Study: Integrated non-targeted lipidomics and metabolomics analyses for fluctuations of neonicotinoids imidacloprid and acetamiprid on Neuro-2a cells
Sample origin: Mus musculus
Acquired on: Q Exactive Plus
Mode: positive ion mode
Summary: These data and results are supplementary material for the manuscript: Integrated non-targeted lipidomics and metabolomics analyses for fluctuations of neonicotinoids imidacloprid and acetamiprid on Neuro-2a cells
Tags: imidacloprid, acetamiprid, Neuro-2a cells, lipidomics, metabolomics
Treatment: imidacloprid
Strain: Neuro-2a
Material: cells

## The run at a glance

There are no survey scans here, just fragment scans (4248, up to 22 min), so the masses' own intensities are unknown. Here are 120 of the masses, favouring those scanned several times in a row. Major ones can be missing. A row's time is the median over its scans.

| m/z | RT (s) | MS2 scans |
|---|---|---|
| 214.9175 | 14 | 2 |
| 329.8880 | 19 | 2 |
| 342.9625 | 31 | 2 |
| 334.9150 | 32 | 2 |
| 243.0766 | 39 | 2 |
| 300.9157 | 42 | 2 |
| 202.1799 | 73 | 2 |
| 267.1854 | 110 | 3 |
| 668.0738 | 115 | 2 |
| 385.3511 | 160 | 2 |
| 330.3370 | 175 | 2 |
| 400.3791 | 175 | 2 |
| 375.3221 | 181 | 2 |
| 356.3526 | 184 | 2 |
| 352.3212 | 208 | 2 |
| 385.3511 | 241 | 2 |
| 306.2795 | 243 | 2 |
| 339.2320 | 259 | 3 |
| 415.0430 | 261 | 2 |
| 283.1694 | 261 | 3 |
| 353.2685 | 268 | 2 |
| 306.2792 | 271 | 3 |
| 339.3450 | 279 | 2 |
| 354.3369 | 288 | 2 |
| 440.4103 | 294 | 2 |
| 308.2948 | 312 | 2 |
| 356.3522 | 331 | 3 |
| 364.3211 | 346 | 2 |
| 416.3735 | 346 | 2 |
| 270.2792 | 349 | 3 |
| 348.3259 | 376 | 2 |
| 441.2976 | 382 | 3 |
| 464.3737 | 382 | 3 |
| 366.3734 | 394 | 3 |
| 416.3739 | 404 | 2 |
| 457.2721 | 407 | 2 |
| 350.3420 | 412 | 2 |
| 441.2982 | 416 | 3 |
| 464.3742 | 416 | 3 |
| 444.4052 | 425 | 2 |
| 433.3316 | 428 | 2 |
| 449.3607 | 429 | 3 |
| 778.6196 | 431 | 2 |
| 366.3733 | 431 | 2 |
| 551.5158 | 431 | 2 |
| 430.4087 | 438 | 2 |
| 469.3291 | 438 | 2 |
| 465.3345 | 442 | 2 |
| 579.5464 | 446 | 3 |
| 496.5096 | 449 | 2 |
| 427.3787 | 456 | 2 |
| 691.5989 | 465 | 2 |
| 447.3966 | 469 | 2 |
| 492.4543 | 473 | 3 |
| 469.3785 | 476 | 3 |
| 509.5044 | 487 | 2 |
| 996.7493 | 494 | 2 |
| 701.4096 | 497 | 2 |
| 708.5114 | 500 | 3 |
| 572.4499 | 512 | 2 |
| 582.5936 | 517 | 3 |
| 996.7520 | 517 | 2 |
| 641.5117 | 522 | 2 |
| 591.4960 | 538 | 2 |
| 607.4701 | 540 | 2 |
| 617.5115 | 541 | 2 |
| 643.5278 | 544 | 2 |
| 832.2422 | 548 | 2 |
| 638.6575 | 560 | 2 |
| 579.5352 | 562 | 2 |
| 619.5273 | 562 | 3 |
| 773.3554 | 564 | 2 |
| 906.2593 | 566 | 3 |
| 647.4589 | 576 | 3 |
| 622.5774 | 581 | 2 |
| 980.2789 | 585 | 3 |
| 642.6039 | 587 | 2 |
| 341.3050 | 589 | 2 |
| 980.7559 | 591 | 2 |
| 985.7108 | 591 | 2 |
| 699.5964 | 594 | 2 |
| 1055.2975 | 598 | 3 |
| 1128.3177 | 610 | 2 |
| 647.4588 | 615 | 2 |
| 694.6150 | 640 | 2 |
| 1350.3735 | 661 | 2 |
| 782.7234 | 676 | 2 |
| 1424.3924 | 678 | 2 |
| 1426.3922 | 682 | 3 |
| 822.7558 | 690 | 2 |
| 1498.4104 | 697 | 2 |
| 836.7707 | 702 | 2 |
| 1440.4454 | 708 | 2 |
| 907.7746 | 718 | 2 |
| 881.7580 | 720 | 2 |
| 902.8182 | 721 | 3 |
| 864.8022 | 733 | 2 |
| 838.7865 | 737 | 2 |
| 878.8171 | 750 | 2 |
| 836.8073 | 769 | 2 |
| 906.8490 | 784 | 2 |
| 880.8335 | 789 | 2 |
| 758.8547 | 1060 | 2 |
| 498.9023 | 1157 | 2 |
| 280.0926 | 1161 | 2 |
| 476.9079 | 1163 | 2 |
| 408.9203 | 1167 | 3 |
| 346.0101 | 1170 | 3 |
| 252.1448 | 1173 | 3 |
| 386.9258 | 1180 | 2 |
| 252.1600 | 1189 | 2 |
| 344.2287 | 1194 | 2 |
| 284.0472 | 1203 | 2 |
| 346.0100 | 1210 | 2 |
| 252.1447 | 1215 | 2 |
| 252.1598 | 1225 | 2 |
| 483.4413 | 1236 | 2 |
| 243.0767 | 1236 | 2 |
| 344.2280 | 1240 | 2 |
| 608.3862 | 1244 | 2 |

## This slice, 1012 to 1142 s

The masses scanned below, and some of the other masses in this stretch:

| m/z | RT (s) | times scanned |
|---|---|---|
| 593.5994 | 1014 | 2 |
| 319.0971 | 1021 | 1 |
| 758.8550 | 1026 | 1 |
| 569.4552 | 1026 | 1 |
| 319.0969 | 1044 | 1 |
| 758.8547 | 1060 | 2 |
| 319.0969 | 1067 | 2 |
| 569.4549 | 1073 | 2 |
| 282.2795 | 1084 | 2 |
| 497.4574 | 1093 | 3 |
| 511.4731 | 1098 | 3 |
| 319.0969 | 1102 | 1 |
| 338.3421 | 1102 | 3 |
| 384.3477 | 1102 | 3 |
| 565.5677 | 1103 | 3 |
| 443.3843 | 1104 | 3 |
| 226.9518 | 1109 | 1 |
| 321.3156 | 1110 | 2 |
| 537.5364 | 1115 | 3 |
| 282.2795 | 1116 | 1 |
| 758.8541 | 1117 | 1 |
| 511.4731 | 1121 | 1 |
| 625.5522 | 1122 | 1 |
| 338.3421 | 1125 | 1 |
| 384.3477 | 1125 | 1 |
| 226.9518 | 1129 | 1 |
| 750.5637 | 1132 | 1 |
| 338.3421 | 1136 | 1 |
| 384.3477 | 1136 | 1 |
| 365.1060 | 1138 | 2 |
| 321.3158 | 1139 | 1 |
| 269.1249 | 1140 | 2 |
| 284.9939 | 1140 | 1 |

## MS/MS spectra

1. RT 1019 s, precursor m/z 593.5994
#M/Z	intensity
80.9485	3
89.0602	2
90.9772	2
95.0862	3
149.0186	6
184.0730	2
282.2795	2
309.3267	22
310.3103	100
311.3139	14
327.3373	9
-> [M+H]+ of C38H76N2O2; probably CCCCCCCCCCCCCCCCCC(=O)NCCNC(=O)CCCCCCCCCCCCCCCCC or a near isomer. Estimated probability 0.74. Likely class: Fatty Acyls.
Annotated peaks: m/z 309.3267 C20H41N2+ | m/z 310.3103 C20H40NO+ | m/z 327.3373 C20H43N2O+

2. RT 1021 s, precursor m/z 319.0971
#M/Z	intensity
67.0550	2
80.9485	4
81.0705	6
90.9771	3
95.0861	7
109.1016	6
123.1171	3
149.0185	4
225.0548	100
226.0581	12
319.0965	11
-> [M+H]+ of C20H14O4; best candidate, uncertain: Phenolphthalein, O=C1OC(c2ccc(O)cc2)(c2ccc(O)cc2)c2ccccc21. Estimated probability 0.56.
Annotated peaks: m/z 225.0548 C14H9O3+ (loss of C6H6O) | m/z 319.0965 precursor
Structure candidates for C20H14O4 [M+H]+, most likely first: 56% Phenolphthalein, O=C1OC(c2ccc(O)cc2)(c2ccc(O)cc2)c2ccccc21 | 4% 3,3-bis(3-hydroxyphenyl)-2-benzofuran-1-one, O=C1OC(c2cccc(O)c2)(c2cccc(O)c2)c2ccccc21 | 3% O=C1C=CC(=C(c2ccc(O)cc2)c2ccccc2C(=O)O)C=C1 | 37% none of these

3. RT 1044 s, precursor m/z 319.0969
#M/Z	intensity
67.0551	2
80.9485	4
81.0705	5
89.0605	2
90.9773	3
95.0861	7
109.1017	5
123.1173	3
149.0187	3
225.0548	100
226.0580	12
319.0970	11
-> [M+H]+ of C20H14O4; best candidate, uncertain: Phenolphthalein, O=C1OC(c2ccc(O)cc2)(c2ccc(O)cc2)c2ccccc21. Estimated probability 0.56.
Annotated peaks: m/z 225.0548 C14H9O3+ (loss of C6H6O) | m/z 319.0970 precursor
Structure candidates for C20H14O4 [M+H]+, most likely first: 56% Phenolphthalein, O=C1OC(c2ccc(O)cc2)(c2ccc(O)cc2)c2ccccc21 | 4% 3,3-bis(3-hydroxyphenyl)-2-benzofuran-1-one, O=C1OC(c2cccc(O)c2)(c2cccc(O)c2)c2ccccc21 | 3% O=C1C=CC(=C(c2ccc(O)cc2)c2ccccc2C(=O)O)C=C1 | 37% none of these

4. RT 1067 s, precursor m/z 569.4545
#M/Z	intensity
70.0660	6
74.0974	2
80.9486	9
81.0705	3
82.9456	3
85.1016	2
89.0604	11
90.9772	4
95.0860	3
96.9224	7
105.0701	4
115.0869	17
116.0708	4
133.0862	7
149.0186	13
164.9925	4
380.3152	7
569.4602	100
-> Low-mass fragments fit 116.0708 C5H10NO2+, 115.0869 C5H11N2O+, 105.0701 C8H9+, 95.0860 C7H11+, 89.0604 C4H9O2+, 85.1016 C6H13+, 81.0705 C6H9+, 74.0974 C4H12N+, 70.0660 C4H8N+. Commonly read as 89.0604 (polyethylene glycol unit), 70.0660 (proline immonium), though other structures fit. No confident formula. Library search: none.

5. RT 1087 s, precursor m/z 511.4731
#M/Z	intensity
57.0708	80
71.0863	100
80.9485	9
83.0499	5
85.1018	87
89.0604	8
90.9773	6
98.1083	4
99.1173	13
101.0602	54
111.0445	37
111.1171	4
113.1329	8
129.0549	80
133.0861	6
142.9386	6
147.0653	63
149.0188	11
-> Composition C32H63O4+; not identified further. Estimated probability 0.92.
Annotated peaks: m/z 57.0708 C4H9+ | m/z 71.0863 C5H11+ | m/z 83.0499 C5H7O+ | m/z 85.1018 C6H13+ | m/z 99.1173 C7H15+ | m/z 101.0602 C5H9O2+ | m/z 111.0445 C6H7O2+ | m/z 113.1329 C8H17+ | m/z 129.0549 C6H9O3+ | m/z 147.0653 C6H11O4+

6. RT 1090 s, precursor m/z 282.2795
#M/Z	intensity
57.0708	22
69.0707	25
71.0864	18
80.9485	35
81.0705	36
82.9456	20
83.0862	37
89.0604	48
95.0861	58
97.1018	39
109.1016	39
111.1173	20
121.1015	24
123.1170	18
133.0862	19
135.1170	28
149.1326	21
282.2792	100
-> Composition C18H36NO+; not identified further. May be an in-source fragment. Estimated probability 0.97.
Annotated peaks: m/z 57.0708 C4H9+ | m/z 69.0707 C5H9+ | m/z 71.0864 C5H11+ | m/z 81.0705 C6H9+ | m/z 83.0862 C6H11+ | m/z 95.0861 C7H11+ | m/z 97.1018 C7H13+ | m/z 109.1016 C8H13+ | m/z 111.1173 C8H15+ | m/z 121.1015 C9H13+ | m/z 135.1170 C10H15+ | m/z 149.1326 C11H17+ | m/z 282.2792 precursor

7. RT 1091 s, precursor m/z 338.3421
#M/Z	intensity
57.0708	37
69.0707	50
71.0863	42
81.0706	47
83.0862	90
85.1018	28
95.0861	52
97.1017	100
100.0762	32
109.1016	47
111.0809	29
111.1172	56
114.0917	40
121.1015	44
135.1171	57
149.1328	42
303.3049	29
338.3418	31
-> C22H43NO, seen as [M+H]+: FA 22:1 amide. Belongs to fatty acid amide.
Annotated peaks: m/z 57.0708 C4H9+ | m/z 69.0707 C5H9+ | m/z 71.0863 C5H11+ | m/z 81.0706 C6H9+ | m/z 83.0862 C6H11+ | m/z 85.1018 C6H13+ | m/z 95.0861 C7H11+ | m/z 97.1017 C7H13+ | m/z 100.0762 C5H10NO+ | m/z 109.1016 C8H13+ | m/z 111.0809 C7H11O+ | m/z 111.1172 C8H15+ | m/z 114.0917 C6H12NO+ | m/z 121.1015 C9H13+ | m/z 135.1171 C10H15+ | m/z 149.1328 C11H17+ | m/z 303.3049 C22H39+ (loss of H2O + NH3) | m/z 338.3418 precursor

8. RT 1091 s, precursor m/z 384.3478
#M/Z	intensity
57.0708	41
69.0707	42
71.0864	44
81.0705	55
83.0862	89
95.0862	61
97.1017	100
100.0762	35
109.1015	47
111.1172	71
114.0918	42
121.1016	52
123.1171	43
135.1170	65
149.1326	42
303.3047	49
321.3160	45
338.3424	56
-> Likely formula C23H45NO3 ([M+H]+, ion C23H46NO3+). Estimated probability 0.97.
Annotated peaks: m/z 57.0708 C4H9+ | m/z 69.0707 C5H9+ | m/z 71.0864 C5H11+ | m/z 81.0705 C6H9+ | m/z 83.0862 C6H11+ | m/z 95.0862 C7H11+ | m/z 97.1017 C7H13+ | m/z 100.0762 C5H10NO+ | m/z 109.1015 C8H13+ | m/z 111.1172 C8H15+ | m/z 114.0918 C6H12NO+ | m/z 121.1016 C9H13+ | m/z 135.1170 C10H15+ | m/z 149.1326 C11H17+ | m/z 303.3047 C22H39+ | m/z 321.3160 C22H41O+ (loss of CH5NO2) | m/z 338.3424 C22H44NO+ (loss of CH2O2)

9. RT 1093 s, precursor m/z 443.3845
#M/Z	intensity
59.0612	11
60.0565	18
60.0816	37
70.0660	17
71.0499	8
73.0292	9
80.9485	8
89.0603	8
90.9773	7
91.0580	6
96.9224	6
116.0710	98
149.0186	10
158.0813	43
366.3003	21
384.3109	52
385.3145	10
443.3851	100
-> Best formula C25H50N2O4 as [M+H]+; not identified further.
Annotated peaks: m/z 59.0612 C2H7N2+ | m/z 60.0816 C3H10N+ | m/z 70.0660 C4H8N+ | m/z 71.0499 C4H7O+ | m/z 73.0292 C3H5O2+ | m/z 116.0710 C5H10NO2+ | m/z 158.0813 C7H12NO3+ | m/z 366.3003 C22H40NO3+ | m/z 384.3109 C22H42NO4+ (loss of C3H9N) | m/z 443.3851 precursor

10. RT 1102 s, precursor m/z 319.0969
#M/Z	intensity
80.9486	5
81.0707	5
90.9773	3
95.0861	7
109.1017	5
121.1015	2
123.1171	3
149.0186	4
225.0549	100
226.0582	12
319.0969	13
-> [M+H]+ of C20H14O4; probably Phenolphthalein, O=C1OC(c2ccc(O)cc2)(c2ccc(O)cc2)c2ccccc21 or a near isomer. Estimated probability 0.77.
Annotated peaks: m/z 225.0549 C14H9O3+ (loss of C6H6O) | m/z 319.0969 precursor
Structure candidates for C20H14O4 [M+H]+, most likely first: 33% Phenolphthalein, O=C1OC(c2ccc(O)cc2)(c2ccc(O)cc2)c2ccccc21 | 4% 3,3-bis(3-hydroxyphenyl)-2-benzofuran-1-one, O=C1OC(c2cccc(O)c2)(c2cccc(O)c2)c2ccccc21 | 3% O=C1C=CC(=C(c2ccc(O)cc2)c2ccccc2C(=O)O)C=C1 | 60% none of these

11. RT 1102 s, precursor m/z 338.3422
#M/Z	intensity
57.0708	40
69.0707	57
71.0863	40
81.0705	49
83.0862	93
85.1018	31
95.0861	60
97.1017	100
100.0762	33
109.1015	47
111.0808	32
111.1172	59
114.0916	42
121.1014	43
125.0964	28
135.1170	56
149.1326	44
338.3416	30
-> Composition C22H44NO+; not identified further. Estimated probability 0.98. Likely class: Fatty Acyls.
Annotated peaks: m/z 57.0708 C4H9+ | m/z 69.0707 C5H9+ | m/z 71.0863 C5H11+ | m/z 81.0705 C6H9+ | m/z 83.0862 C6H11+ | m/z 85.1018 C6H13+ | m/z 95.0861 C7H11+ | m/z 97.1017 C7H13+ | m/z 100.0762 C5H10NO+ | m/z 109.1015 C8H13+ | m/z 111.0808 C7H11O+ | m/z 111.1172 C8H15+ | m/z 114.0916 C6H12NO+ | m/z 121.1014 C9H13+ | m/z 125.0964 C8H13O+ | m/z 135.1170 C10H15+ | m/z 149.1326 C11H17+ | m/z 338.3416 precursor

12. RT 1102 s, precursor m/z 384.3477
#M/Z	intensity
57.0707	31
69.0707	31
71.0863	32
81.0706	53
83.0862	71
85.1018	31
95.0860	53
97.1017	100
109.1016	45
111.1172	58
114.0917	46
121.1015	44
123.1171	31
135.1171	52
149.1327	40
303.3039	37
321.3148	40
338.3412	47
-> Likely formula C23H45NO3 ([M+H]+, ion C23H46NO3+). Estimated probability 0.97.
Annotated peaks: m/z 57.0707 C4H9+ | m/z 69.0707 C5H9+ | m/z 71.0863 C5H11+ | m/z 81.0706 C6H9+ | m/z 83.0862 C6H11+ | m/z 85.1018 C6H13+ | m/z 95.0860 C7H11+ | m/z 97.1017 C7H13+ | m/z 109.1016 C8H13+ | m/z 111.1172 C8H15+ | m/z 114.0917 C6H12NO+ | m/z 121.1015 C9H13+ | m/z 135.1171 C10H15+ | m/z 149.1327 C11H17+ | m/z 321.3148 C22H41O+ (loss of CH5NO2)

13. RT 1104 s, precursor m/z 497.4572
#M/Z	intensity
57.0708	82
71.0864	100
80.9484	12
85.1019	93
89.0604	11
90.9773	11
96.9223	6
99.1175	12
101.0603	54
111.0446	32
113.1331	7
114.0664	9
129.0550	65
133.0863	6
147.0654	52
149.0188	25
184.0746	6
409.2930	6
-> Formula only (level 4): C31H60O4, [M+H]+.
Annotated peaks: m/z 57.0708 C4H9+ | m/z 71.0864 C5H11+ | m/z 85.1019 C6H13+ | m/z 99.1175 C7H15+ | m/z 101.0603 C5H9O2+ | m/z 111.0446 C6H7O2+ | m/z 113.1331 C8H17+ | m/z 129.0550 C6H9O3+ | m/z 147.0654 C6H11O4+

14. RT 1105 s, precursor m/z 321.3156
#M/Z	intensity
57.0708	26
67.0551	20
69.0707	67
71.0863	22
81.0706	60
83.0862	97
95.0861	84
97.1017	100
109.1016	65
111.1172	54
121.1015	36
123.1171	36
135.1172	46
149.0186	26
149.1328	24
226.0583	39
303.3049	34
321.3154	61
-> Composition C22H41O+; not identified further. Estimated probability 1.00. Likely class: Fatty Acyls.
Annotated peaks: m/z 57.0708 C4H9+ | m/z 67.0551 C5H7+ | m/z 69.0707 C5H9+ | m/z 71.0863 C5H11+ | m/z 81.0706 C6H9+ | m/z 83.0862 C6H11+ | m/z 95.0861 C7H11+ | m/z 97.1017 C7H13+ | m/z 109.1016 C8H13+ | m/z 111.1172 C8H15+ | m/z 121.1015 C9H13+ | m/z 135.1172 C10H15+ | m/z 149.1328 C11H17+ | m/z 303.3049 C22H39+ (loss of H2O) | m/z 321.3154 precursor

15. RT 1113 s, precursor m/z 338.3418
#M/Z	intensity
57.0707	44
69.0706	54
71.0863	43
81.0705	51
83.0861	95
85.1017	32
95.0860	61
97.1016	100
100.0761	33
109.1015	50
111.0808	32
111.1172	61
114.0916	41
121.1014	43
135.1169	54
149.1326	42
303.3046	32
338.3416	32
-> Composition C22H44NO+; not identified further. Estimated probability 0.99. Likely class: Fatty Acyls.
Annotated peaks: m/z 57.0707 C4H9+ | m/z 69.0706 C5H9+ | m/z 71.0863 C5H11+ | m/z 81.0705 C6H9+ | m/z 83.0861 C6H11+ | m/z 85.1017 C6H13+ | m/z 95.0860 C7H11+ | m/z 97.1016 C7H13+ | m/z 100.0761 C5H10NO+ | m/z 109.1015 C8H13+ | m/z 111.0808 C7H11O+ | m/z 111.1172 C8H15+ | m/z 114.0916 C6H12NO+ | m/z 121.1014 C9H13+ | m/z 135.1169 C10H15+ | m/z 149.1326 C11H17+ | m/z 303.3046 C22H39+ (loss of H2O + NH3) | m/z 338.3416 precursor

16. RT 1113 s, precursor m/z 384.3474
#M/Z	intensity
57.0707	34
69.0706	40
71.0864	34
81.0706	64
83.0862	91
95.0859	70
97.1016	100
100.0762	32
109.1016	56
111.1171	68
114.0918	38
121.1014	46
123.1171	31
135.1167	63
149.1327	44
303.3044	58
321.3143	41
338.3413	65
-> Likely formula C23H45NO3 ([M+H]+, ion C23H46NO3+). Estimated probability 0.97.
Annotated peaks: m/z 57.0707 C4H9+ | m/z 69.0706 C5H9+ | m/z 71.0864 C5H11+ | m/z 81.0706 C6H9+ | m/z 83.0862 C6H11+ | m/z 95.0859 C7H11+ | m/z 97.1016 C7H13+ | m/z 100.0762 C5H10NO+ | m/z 109.1016 C8H13+ | m/z 111.1171 C8H15+ | m/z 114.0918 C6H12NO+ | m/z 121.1014 C9H13+ | m/z 135.1167 C10H15+ | m/z 149.1327 C11H17+ | m/z 303.3044 C22H39+ | m/z 338.3413 C22H44NO+ (loss of CH2O2)

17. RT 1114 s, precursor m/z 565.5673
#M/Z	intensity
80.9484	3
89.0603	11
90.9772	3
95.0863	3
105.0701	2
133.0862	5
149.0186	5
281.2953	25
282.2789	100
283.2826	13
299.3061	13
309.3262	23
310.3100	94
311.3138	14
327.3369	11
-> [M+H]+ of C36H72N2O2; probably N-[2-(hexadecanoylamino)ethyl]octadecanamide, CCCCCCCCCCCCCCCCCC(=O)NCCNC(=O)CCCCCCCCCCCCCCC or a near isomer. Estimated probability 0.73. Likely class: Fatty Acyls.
Annotated peaks: m/z 281.2953 C18H37N2+ | m/z 282.2789 C18H36NO+ | m/z 299.3061 C18H39N2O+ | m/z 309.3262 C20H41N2+ | m/z 310.3100 C20H40NO+ | m/z 327.3369 C20H43N2O+

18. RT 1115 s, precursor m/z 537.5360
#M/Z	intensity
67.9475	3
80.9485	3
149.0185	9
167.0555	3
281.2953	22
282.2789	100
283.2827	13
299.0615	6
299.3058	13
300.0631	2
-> Formula candidates: C34H69N2O2+, score 0.39. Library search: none.

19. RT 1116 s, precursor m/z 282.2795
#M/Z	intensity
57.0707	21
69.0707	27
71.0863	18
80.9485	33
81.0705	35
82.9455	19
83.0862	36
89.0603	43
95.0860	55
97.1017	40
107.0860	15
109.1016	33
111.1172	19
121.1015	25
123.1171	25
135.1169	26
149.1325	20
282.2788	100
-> Composition C18H36NO+; not identified further. May be an in-source fragment. Estimated probability 0.97.
Annotated peaks: m/z 57.0707 C4H9+ | m/z 69.0707 C5H9+ | m/z 71.0863 C5H11+ | m/z 81.0705 C6H9+ | m/z 83.0862 C6H11+ | m/z 95.0860 C7H11+ | m/z 97.1017 C7H13+ | m/z 107.0860 C8H11+ | m/z 109.1016 C8H13+ | m/z 111.1172 C8H15+ | m/z 121.1015 C9H13+ | m/z 135.1169 C10H15+ | m/z 149.1325 C11H17+ | m/z 282.2788 precursor

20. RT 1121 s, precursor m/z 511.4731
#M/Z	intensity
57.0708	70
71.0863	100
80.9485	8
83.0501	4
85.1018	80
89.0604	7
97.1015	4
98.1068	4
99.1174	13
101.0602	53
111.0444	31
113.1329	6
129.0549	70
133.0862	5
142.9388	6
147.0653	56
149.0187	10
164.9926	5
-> Composition C32H63O4+; not identified further. Estimated probability 0.98. Likely class: Fatty Acyls.
Annotated peaks: m/z 57.0708 C4H9+ | m/z 71.0863 C5H11+ | m/z 83.0501 C5H7O+ | m/z 85.1018 C6H13+ | m/z 97.1015 C7H13+ | m/z 99.1174 C7H15+ | m/z 101.0602 C5H9O2+ | m/z 111.0444 C6H7O2+ | m/z 113.1329 C8H17+ | m/z 129.0549 C6H9O3+ | m/z 147.0653 C6H11O4+

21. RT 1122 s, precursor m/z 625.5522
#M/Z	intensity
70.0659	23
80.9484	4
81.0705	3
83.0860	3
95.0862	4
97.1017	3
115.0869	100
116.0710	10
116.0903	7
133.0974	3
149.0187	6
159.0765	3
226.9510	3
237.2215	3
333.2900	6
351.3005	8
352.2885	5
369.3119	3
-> [M+H]+ of C37H72N2O5; a weak lead is CCCCCCCCCCCCCCCC(=O)OC(CCCCCCCCCCCCC)CC(=O)NC(CCCN)C(=O)O or something close to it. Estimated probability 0.52. Likely class: Carboxylic acids and derivatives.
Annotated peaks: m/z 70.0659 C4H8N+ | m/z 115.0869 C5H11N2O+ | m/z 116.0710 C5H10NO2+ | m/z 333.2900 C21H37N2O+ | m/z 351.3005 C21H39N2O2+
Structure candidates for C37H72N2O5 [M+H]+, most likely first: 42% CCCCCCCCCCCCCCCC(=O)OC(CCCCCCCCCCCCC)CC(=O)NC(CCCN)C(=O)O | 4% CCCCCCCCCCCCCCCC(=O)OC(CCCCCCCC)CCCCCCC(=O)NC(CCCN)C(=O)O | 54% none of these

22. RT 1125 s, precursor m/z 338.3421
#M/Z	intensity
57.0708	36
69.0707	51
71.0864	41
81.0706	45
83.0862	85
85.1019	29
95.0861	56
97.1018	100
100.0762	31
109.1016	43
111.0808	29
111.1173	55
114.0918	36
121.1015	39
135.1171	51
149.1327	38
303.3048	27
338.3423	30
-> Composition C22H44NO+; not identified further. Estimated probability 0.97. Likely class: Fatty Acyls.
Annotated peaks: m/z 57.0708 C4H9+ | m/z 69.0707 C5H9+ | m/z 71.0864 C5H11+ | m/z 81.0706 C6H9+ | m/z 83.0862 C6H11+ | m/z 85.1019 C6H13+ | m/z 95.0861 C7H11+ | m/z 97.1018 C7H13+ | m/z 100.0762 C5H10NO+ | m/z 109.1016 C8H13+ | m/z 111.0808 C7H11O+ | m/z 111.1173 C8H15+ | m/z 114.0918 C6H12NO+ | m/z 121.1015 C9H13+ | m/z 135.1171 C10H15+ | m/z 149.1327 C11H17+ | m/z 303.3048 C22H39+ (loss of H2O + NH3) | m/z 338.3423 precursor

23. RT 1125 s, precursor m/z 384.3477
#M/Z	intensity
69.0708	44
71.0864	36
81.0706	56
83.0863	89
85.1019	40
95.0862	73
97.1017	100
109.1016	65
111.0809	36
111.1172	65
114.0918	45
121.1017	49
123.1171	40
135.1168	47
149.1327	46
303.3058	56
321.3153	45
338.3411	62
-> Composition C23H46NO3+; not identified further. Estimated probability 0.99.
Annotated peaks: m/z 69.0708 C5H9+ | m/z 71.0864 C5H11+ | m/z 81.0706 C6H9+ | m/z 83.0863 C6H11+ | m/z 85.1019 C6H13+ | m/z 95.0862 C7H11+ | m/z 97.1017 C7H13+ | m/z 109.1016 C8H13+ | m/z 111.0809 C7H11O+ | m/z 111.1172 C8H15+ | m/z 114.0918 C6H12NO+ | m/z 121.1017 C9H13+ | m/z 135.1168 C10H15+ | m/z 149.1327 C11H17+ | m/z 303.3058 C22H39+ | m/z 321.3153 C22H41O+ (loss of CH5NO2)

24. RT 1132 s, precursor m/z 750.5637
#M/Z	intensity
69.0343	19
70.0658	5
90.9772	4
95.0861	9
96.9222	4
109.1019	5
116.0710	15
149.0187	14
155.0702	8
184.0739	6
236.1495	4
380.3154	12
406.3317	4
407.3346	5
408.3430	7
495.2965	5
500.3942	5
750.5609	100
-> Low-mass fragments fit 116.0710 C5H10NO2+, 109.1019 C8H13+, 95.0861 C7H11+, 70.0658 C4H8N+, 69.0343 C4H5O+. Commonly read as 70.0658 (proline immonium), though other structures fit. No confident formula. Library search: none.

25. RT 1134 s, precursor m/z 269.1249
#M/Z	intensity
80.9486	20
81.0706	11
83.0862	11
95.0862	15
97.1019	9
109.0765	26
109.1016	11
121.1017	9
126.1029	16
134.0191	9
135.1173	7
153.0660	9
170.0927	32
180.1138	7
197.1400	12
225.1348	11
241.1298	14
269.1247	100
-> Likely formula C11H16N4O4 ([M+H]+, ion C11H17N4O4+). Estimated probability 0.94. Likely class: Carboxylic acids and derivatives.
Annotated peaks: m/z 81.0706 C6H9+ | m/z 83.0862 C6H11+ | m/z 95.0862 C7H11+ | m/z 97.1019 C7H13+ | m/z 109.0765 C6H9N2+ | m/z 109.1016 C8H13+ | m/z 121.1017 C9H13+ | m/z 126.1029 C6H12N3+ | m/z 153.0660 C7H9N2O2+ | m/z 170.0927 C7H12N3O2+ (loss of C4H5NO2) | m/z 180.1138 C9H14N3O+ (loss of C2H3NO3) | m/z 197.1400 C9H17N4O+ (loss of C2O3) | m/z 225.1348 C10H17N4O2+ (loss of CO2) | m/z 241.1298 C10H17N4O3+ (loss of CO) | m/z 269.1247 precursor
Structure candidates for C11H16N4O4 [M+H]+, most likely first: 22% Cn1cncc1CC(NC(=O)CCNC=O)C(=O)O (in silico) | 78% none of these

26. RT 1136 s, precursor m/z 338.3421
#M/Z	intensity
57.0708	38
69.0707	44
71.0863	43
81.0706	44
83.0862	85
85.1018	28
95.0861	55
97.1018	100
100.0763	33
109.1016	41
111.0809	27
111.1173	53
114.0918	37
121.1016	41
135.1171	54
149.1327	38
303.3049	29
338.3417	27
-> Lipid FA 22:1 amide (C22H43NO, [M+H]+), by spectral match. Double-bond position and branching are not determined. Class: fatty acid amide.
Annotated peaks: m/z 57.0708 C4H9+ | m/z 69.0707 C5H9+ | m/z 71.0863 C5H11+ | m/z 81.0706 C6H9+ | m/z 83.0862 C6H11+ | m/z 85.1018 C6H13+ | m/z 95.0861 C7H11+ | m/z 97.1018 C7H13+ | m/z 100.0763 C5H10NO+ | m/z 109.1016 C8H13+ | m/z 111.0809 C7H11O+ | m/z 111.1173 C8H15+ | m/z 114.0918 C6H12NO+ | m/z 121.1016 C9H13+ | m/z 135.1171 C10H15+ | m/z 149.1327 C11H17+ | m/z 303.3049 C22H39+ (loss of H2O + NH3) | m/z 338.3417 precursor

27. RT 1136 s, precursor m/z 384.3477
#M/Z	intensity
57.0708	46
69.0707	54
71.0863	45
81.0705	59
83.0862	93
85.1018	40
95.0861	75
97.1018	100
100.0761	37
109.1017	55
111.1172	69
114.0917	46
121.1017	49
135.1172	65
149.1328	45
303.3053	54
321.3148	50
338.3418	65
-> Composition C23H46NO3+; not identified further. Estimated probability 0.99.
Annotated peaks: m/z 57.0708 C4H9+ | m/z 69.0707 C5H9+ | m/z 71.0863 C5H11+ | m/z 81.0705 C6H9+ | m/z 83.0862 C6H11+ | m/z 85.1018 C6H13+ | m/z 95.0861 C7H11+ | m/z 97.1018 C7H13+ | m/z 100.0761 C5H10NO+ | m/z 109.1017 C8H13+ | m/z 111.1172 C8H15+ | m/z 114.0917 C6H12NO+ | m/z 121.1017 C9H13+ | m/z 135.1172 C10H15+ | m/z 149.1328 C11H17+ | m/z 303.3053 C22H39+ | m/z 321.3148 C22H41O+ (loss of CH5NO2) | m/z 338.3418 C22H44NO+ (loss of CH2O2)

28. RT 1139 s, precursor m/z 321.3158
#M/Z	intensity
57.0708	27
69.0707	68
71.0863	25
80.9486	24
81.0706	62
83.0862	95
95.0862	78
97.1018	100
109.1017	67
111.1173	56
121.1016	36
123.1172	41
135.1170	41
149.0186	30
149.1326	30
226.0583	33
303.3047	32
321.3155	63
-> Composition C22H41O+; not identified further. Estimated probability 1.00. Likely class: Fatty Acyls.
Annotated peaks: m/z 57.0708 C4H9+ | m/z 69.0707 C5H9+ | m/z 71.0863 C5H11+ | m/z 81.0706 C6H9+ | m/z 83.0862 C6H11+ | m/z 95.0862 C7H11+ | m/z 97.1018 C7H13+ | m/z 109.1017 C8H13+ | m/z 111.1173 C8H15+ | m/z 121.1016 C9H13+ | m/z 135.1170 C10H15+ | m/z 149.1326 C11H17+ | m/z 303.3047 C22H39+ (loss of H2O) | m/z 321.3155 precursor

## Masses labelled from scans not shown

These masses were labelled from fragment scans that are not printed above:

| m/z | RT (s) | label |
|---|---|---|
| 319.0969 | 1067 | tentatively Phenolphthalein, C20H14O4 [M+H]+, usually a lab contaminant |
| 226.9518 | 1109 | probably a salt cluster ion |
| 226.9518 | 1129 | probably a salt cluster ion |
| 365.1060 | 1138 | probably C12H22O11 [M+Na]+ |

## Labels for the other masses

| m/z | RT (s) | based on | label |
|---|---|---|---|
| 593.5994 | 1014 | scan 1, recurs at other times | likely CCCCCCCCCCCCCCCCCC(=O)NCCNC(=O)CCCCCCCCCCCCCCCCC or an isomer, C38H76N2O2 [M+H]+, usually a lab contaminant (perhaps background, or a peak's tail) |
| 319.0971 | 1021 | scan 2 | tentatively Phenolphthalein, C20H14O4 [M+H]+, usually a lab contaminant |
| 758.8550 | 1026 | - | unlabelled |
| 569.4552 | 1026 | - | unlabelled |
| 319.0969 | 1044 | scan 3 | tentatively Phenolphthalein, C20H14O4 [M+H]+, usually a lab contaminant |
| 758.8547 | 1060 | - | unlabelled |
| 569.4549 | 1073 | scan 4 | unlabelled |
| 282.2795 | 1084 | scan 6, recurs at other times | C18H36NO+ (perhaps background, or a peak's tail) |
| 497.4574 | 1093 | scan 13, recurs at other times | probably C31H60O4 [M+H]+ (perhaps background, or a peak's tail) |
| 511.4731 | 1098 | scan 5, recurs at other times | C32H63O4+ (perhaps background, or a peak's tail) |
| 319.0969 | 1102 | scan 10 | likely Phenolphthalein or an isomer, C20H14O4 [M+H]+, usually a lab contaminant |
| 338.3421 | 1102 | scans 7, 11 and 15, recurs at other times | putatively FA 22:1 amide, C22H43NO [M+H]+, usually a lab contaminant (perhaps background, or a peak's tail) |
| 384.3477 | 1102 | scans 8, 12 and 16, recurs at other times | probably C23H45NO3 [M+H]+ (perhaps background, or a peak's tail) |
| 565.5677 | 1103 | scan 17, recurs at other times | likely N-[2-(hexadecanoylamino)ethyl]octadecanamide or an isomer, C36H72N2O2 [M+H]+, usually a lab contaminant (perhaps background, or a peak's tail) |
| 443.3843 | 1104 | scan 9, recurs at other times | probably C25H50N2O4 [M+H]+ (perhaps background, or a peak's tail) |
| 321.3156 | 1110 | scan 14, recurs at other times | C22H41O+ (perhaps background, or a peak's tail) |
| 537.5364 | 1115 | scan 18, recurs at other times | unlabelled (perhaps background, or a peak's tail) |
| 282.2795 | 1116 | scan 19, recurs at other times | C18H36NO+ (perhaps background, or a peak's tail) |
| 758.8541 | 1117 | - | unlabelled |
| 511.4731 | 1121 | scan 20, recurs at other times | C32H63O4+ (perhaps background, or a peak's tail) |
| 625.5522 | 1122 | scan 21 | tentatively CCCCCCCCCCCCCCCC(=O)OC(CCCCCCCCCCCCC)CC(=O)NC(CCCN)C(=O)O or an isomer, C37H72N2O5 [M+H]+ |
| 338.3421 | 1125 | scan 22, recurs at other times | C22H44NO+ (perhaps background, or a peak's tail) |
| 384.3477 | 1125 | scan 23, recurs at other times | C23H46NO3+ (perhaps background, or a peak's tail) |
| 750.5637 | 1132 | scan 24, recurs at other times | unlabelled (perhaps background, or a peak's tail) |
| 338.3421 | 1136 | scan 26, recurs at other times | putatively FA 22:1 amide, C22H43NO [M+H]+, usually a lab contaminant (perhaps background, or a peak's tail) |
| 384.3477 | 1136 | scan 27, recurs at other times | C23H46NO3+ (perhaps background, or a peak's tail) |
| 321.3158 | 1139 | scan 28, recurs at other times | C22H41O+ (perhaps background, or a peak's tail) |
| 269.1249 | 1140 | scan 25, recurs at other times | probably C11H16N4O4 [M+H]+ (perhaps background, or a peak's tail) |
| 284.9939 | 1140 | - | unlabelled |